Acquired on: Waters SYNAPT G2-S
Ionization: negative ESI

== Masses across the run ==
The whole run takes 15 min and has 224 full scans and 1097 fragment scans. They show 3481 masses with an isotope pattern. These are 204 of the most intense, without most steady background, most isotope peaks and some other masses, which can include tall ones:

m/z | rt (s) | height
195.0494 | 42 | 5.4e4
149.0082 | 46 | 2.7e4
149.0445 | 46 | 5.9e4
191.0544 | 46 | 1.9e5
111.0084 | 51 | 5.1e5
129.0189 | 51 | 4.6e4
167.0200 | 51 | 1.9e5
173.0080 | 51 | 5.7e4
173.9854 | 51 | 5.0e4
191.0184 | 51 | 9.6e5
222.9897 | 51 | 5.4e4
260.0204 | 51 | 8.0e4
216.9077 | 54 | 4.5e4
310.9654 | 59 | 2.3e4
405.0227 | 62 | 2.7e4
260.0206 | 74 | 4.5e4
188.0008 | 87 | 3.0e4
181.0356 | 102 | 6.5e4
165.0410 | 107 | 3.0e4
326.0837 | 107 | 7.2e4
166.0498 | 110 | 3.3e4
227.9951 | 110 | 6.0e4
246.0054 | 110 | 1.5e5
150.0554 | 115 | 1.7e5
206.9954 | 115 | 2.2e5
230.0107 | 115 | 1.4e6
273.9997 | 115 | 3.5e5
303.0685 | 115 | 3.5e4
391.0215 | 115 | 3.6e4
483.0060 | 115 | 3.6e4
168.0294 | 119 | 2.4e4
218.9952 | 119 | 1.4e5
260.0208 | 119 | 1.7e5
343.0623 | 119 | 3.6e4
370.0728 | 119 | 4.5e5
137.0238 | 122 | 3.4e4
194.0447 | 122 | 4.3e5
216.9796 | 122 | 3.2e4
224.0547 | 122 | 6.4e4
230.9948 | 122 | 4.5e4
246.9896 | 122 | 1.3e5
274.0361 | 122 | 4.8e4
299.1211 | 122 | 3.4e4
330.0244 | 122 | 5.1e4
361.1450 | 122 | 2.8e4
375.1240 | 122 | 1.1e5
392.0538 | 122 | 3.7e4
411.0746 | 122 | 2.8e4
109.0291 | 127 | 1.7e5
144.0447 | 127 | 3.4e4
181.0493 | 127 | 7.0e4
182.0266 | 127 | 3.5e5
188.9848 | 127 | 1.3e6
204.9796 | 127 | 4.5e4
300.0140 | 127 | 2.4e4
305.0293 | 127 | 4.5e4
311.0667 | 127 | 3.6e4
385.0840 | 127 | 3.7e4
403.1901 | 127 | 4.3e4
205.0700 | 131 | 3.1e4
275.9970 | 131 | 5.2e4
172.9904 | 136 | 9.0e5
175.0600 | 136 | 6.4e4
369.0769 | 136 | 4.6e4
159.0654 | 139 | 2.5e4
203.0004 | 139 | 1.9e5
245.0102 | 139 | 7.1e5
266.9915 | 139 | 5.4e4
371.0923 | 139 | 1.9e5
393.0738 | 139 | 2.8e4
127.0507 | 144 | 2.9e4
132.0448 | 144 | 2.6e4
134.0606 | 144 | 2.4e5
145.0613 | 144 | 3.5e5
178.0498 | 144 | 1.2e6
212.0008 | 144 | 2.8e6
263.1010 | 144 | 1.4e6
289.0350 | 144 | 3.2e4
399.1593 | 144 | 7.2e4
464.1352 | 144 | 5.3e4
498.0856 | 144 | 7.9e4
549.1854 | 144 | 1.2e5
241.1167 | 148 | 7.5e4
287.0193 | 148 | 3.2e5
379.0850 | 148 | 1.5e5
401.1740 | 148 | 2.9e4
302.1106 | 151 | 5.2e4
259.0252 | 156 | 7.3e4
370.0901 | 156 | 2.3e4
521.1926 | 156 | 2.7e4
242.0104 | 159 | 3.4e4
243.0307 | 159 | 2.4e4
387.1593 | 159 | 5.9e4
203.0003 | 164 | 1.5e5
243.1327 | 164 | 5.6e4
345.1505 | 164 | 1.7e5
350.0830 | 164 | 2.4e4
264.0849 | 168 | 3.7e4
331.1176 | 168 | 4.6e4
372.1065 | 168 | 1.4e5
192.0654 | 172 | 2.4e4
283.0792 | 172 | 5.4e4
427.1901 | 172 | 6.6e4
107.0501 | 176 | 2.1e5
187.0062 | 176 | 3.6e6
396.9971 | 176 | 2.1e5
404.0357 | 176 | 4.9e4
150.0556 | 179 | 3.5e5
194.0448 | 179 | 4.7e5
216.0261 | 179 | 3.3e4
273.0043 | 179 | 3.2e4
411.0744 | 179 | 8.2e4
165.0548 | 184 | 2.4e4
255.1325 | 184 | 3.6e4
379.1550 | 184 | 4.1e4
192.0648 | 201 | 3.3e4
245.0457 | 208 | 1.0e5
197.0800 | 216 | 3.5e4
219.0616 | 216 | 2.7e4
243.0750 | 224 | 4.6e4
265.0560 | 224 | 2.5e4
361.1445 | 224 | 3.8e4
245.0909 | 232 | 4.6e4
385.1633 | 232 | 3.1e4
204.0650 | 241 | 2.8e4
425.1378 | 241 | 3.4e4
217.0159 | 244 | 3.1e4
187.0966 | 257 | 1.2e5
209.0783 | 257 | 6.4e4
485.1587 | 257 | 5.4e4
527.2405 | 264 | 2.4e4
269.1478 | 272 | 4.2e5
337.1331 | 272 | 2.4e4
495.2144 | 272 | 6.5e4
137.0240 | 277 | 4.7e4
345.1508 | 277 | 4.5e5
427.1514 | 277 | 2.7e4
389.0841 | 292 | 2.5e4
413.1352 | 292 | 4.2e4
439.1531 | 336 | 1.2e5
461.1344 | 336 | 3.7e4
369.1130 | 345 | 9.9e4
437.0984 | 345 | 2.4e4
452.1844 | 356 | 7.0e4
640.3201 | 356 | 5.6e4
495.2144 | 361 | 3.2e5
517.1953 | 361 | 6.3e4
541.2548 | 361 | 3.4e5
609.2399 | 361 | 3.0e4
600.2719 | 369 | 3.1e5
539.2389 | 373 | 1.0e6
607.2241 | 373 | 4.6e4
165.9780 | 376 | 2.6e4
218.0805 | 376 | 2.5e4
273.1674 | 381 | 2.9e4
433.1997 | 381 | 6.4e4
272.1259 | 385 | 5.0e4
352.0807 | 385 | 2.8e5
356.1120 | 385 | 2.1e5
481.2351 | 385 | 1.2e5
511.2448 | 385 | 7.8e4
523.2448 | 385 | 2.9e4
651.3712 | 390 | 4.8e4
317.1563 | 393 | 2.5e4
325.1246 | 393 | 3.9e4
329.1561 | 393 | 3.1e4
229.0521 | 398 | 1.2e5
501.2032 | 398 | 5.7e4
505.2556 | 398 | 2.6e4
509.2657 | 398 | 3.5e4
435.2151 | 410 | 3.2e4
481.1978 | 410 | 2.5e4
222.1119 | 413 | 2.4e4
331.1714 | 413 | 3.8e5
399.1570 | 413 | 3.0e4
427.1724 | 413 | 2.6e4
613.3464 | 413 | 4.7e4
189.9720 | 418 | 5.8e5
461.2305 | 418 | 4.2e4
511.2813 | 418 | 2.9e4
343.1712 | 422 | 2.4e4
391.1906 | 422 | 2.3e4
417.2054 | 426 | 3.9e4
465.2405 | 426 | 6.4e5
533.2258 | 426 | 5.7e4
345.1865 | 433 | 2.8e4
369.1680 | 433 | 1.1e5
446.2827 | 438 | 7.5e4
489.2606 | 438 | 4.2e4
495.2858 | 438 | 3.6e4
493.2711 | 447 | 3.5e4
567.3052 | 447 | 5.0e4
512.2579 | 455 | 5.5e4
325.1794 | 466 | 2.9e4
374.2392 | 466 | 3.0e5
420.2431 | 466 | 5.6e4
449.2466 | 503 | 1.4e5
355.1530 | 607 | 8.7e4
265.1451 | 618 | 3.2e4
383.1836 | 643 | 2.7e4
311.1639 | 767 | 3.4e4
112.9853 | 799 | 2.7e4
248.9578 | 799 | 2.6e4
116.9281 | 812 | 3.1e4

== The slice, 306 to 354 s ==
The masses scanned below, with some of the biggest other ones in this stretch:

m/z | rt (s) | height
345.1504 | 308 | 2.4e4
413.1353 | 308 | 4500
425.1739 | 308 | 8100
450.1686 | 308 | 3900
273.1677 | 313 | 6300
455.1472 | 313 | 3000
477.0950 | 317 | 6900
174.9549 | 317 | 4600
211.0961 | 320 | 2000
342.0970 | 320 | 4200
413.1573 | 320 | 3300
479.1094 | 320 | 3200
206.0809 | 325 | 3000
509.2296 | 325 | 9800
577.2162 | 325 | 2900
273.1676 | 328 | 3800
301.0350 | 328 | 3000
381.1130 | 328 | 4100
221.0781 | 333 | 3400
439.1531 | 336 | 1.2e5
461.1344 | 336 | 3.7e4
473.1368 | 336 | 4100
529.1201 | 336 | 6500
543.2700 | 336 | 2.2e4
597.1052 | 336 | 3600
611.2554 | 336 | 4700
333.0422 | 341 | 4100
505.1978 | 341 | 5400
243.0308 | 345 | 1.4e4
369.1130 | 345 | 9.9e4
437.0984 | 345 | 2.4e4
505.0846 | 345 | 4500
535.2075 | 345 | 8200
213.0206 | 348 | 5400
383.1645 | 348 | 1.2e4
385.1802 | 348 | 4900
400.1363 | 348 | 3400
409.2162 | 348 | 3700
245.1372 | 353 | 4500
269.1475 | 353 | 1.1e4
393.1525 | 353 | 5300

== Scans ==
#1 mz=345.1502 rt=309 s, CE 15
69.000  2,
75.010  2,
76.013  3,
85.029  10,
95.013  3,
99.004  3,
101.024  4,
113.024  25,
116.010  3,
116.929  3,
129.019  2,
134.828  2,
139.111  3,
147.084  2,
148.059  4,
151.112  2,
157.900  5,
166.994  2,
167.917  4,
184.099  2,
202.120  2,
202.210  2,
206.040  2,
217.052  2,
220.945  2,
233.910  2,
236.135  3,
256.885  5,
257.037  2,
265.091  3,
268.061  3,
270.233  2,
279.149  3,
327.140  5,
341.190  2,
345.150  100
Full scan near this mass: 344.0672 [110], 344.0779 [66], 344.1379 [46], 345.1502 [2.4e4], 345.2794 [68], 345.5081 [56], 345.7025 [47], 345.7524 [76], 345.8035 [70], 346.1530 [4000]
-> Mass differences fit H2O to 327.140.

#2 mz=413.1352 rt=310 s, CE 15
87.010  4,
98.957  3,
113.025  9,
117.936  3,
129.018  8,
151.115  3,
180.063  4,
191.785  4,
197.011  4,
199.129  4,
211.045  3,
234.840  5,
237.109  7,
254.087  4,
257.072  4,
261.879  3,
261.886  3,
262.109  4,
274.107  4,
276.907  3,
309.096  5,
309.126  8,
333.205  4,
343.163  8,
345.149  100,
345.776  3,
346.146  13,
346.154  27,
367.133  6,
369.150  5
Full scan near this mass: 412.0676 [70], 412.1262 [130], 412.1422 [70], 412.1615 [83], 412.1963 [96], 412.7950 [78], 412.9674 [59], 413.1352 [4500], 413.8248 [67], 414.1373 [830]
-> Formula candidates: C18H25N2O7S-, score 0.09.

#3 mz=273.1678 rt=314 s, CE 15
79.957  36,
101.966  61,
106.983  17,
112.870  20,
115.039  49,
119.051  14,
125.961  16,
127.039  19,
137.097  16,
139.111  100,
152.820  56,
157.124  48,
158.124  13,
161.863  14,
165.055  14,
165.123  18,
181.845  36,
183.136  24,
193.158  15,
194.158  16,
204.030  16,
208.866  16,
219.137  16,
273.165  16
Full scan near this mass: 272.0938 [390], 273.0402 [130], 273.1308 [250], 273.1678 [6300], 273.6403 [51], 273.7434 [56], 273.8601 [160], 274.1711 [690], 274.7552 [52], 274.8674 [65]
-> Mass differences fit 3 H2O to 219.137.

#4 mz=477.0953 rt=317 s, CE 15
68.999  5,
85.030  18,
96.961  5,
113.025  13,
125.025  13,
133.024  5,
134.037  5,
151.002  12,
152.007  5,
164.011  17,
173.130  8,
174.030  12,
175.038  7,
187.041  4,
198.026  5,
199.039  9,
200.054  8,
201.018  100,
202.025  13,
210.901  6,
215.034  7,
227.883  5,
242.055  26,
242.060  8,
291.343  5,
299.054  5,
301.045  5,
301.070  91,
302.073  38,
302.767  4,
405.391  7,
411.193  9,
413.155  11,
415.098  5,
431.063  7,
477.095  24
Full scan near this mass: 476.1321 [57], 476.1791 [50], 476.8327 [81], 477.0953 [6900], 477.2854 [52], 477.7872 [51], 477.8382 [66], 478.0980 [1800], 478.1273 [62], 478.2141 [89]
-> Unknown.

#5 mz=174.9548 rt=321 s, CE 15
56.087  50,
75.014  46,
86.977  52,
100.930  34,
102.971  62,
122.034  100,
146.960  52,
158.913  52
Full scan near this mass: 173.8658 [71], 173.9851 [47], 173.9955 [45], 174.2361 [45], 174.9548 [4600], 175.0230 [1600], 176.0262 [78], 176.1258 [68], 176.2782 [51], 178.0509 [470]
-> Likely inorganic or metal-containing ion. A better scan would help confirm this. Confidence 0.78.

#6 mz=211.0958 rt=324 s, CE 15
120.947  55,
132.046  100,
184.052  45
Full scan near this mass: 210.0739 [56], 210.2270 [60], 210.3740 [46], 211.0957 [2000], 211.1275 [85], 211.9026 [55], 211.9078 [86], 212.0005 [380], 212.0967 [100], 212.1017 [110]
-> Best ion formula, uncertain: C11H15O4-. A better scan would help confirm this. Much of the strong signal is not assigned to this ion.

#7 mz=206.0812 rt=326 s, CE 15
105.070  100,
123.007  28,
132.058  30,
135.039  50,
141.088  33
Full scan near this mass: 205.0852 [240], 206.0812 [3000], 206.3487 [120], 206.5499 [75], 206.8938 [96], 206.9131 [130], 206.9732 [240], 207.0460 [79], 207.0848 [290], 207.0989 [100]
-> Best ion formula, uncertain: C11H12NO3-. Confidence 0.59.
Annotated peaks: 105.070 C8H9-
Structure candidates for C11H13NO3 [M-H]-, most likely first: 2-[(3,4-dimethylbenzoyl)amino]acetic acid, Cc1ccc(C(=O)NCC(=O)O)cc1C: 0.12; 2-[(4-ethylbenzoyl)amino]acetic acid, CCc1ccc(C(=O)NCC(=O)O)cc1: 0.06; something else: 0.82

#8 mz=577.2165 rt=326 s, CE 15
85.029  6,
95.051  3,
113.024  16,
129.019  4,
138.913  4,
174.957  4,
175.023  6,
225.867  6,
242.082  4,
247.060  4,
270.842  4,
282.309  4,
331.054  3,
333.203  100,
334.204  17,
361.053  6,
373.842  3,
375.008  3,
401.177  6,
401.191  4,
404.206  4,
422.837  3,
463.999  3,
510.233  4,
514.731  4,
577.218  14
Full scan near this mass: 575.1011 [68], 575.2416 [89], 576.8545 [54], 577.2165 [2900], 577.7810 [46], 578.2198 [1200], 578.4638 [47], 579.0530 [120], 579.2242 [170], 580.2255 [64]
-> Best formula C32H35FN2O5S as [M-H]-; not identified further.
Annotated peaks: 577.218 precursor; 85.029 C4H5O2-

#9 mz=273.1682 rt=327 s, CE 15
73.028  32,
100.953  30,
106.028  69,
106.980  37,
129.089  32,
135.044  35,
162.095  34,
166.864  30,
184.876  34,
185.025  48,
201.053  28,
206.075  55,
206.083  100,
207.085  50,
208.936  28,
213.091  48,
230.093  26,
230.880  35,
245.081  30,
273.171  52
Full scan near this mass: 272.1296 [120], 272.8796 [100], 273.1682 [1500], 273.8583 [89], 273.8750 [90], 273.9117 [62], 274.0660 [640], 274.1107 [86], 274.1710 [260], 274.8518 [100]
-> The ion is C14H25O5-. A better scan would help confirm this. Much of the strong signal is not assigned to this ion.

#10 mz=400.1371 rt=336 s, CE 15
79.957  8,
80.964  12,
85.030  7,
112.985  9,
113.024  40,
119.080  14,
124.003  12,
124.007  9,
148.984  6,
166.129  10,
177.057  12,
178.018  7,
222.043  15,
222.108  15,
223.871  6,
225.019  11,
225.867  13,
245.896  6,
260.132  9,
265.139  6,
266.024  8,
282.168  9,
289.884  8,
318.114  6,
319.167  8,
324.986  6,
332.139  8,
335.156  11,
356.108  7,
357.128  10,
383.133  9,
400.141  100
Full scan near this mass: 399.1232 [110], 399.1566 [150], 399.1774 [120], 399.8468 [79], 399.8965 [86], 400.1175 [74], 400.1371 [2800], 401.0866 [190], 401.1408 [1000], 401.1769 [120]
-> Formula candidates: C18H27NO5PS-, score 0.18.

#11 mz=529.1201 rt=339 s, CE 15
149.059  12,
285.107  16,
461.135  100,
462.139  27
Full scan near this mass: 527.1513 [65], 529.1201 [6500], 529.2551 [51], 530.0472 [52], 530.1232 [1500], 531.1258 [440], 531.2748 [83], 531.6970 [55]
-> Unassigned.

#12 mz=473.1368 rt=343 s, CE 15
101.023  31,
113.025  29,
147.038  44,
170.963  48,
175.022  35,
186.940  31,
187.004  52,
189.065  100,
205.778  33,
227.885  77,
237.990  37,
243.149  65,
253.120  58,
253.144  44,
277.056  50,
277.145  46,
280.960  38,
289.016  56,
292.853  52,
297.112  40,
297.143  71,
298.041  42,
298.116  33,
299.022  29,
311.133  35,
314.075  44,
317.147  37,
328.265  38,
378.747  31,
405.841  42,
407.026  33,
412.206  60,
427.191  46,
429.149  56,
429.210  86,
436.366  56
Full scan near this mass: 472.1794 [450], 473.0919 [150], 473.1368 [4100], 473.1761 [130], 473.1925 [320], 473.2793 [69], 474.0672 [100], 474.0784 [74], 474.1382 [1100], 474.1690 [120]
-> Mass differences fit CO2 to 429.149.

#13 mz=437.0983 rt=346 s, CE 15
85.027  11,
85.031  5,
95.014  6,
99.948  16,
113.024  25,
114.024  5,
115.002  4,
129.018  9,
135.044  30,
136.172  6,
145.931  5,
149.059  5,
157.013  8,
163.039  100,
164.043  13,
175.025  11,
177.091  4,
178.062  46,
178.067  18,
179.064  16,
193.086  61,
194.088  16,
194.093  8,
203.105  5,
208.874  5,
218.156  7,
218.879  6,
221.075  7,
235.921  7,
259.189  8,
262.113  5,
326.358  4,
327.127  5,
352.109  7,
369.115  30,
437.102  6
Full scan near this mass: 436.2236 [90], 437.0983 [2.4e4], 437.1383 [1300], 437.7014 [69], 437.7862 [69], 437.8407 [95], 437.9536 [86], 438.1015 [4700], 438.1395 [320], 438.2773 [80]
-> No annotation.

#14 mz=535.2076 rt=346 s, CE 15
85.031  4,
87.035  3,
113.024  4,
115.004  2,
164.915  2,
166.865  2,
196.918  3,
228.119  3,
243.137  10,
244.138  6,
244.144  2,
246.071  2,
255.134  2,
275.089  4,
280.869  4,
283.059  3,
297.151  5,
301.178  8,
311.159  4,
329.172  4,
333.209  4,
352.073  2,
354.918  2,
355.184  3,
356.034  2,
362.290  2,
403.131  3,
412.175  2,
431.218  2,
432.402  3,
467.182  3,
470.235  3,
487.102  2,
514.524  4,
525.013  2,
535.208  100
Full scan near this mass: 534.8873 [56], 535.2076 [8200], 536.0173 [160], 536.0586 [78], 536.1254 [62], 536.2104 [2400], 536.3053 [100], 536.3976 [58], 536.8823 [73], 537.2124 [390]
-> Not annotated.

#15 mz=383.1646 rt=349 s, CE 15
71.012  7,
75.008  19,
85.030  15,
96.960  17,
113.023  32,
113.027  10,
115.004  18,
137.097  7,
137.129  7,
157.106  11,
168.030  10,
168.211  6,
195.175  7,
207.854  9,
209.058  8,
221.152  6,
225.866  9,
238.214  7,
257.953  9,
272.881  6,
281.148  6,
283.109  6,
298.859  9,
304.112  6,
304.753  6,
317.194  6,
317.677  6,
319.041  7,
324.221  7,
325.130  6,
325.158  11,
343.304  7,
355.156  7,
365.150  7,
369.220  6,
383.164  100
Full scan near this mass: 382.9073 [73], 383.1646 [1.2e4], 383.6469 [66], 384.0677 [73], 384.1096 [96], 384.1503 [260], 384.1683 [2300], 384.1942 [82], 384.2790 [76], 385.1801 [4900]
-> Unassigned.

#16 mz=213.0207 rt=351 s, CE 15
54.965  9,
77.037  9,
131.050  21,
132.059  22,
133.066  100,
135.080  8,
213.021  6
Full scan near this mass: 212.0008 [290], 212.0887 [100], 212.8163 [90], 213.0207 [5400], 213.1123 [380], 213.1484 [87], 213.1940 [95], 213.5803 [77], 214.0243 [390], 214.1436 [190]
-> Best ion formula, uncertain: C9H9O4S-. A better scan would help confirm this. Confidence 0.71.
Annotated peaks: 213.021 precursor; 133.066 C9H9O- loss of SO3; 131.050 C9H7O- loss of H2O3S

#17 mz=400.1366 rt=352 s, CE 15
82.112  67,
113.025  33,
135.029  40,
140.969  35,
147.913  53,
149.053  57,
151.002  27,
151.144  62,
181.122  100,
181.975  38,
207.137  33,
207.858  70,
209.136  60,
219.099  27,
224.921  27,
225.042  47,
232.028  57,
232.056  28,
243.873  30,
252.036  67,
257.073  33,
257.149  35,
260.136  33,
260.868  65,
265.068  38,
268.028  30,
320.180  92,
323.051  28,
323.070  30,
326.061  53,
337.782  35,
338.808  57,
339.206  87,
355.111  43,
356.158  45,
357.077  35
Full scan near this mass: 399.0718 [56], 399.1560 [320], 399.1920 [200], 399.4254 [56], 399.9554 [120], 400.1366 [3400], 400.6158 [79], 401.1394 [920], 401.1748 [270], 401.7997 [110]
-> Mass differences fit SO3 to 320.180.

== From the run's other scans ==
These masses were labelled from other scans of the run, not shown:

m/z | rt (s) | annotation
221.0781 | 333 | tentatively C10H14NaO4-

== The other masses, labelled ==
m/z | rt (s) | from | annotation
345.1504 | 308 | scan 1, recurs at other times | unassigned (perhaps background, or a peak's tail)
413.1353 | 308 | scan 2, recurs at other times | unassigned (perhaps background, or a peak's tail)
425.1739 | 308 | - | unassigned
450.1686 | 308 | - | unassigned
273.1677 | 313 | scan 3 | unassigned
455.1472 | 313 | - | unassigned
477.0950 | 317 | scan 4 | unassigned
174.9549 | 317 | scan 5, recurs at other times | probably an inorganic or metal-containing ion (perhaps background, or a peak's tail)
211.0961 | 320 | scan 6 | tentatively C11H15O4- (the spectrum may be mixed)
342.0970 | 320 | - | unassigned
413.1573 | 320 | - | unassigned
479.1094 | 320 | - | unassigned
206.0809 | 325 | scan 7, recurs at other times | tentatively C11H12NO3- (perhaps background, or a peak's tail)
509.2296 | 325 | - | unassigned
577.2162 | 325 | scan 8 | probably C32H35FN2O5S [M-H]-
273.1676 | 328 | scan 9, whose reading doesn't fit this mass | unassigned
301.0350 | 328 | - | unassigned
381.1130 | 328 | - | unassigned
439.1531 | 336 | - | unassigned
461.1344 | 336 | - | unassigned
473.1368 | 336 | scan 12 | unassigned
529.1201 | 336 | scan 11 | unassigned
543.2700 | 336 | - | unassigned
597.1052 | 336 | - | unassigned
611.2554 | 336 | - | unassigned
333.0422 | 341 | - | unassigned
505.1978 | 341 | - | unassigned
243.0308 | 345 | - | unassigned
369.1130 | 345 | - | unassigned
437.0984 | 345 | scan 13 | unassigned
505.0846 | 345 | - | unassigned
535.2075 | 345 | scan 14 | unassigned
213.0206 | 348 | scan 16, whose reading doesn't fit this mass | unassigned
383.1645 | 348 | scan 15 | unassigned
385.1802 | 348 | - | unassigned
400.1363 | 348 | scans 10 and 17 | unassigned
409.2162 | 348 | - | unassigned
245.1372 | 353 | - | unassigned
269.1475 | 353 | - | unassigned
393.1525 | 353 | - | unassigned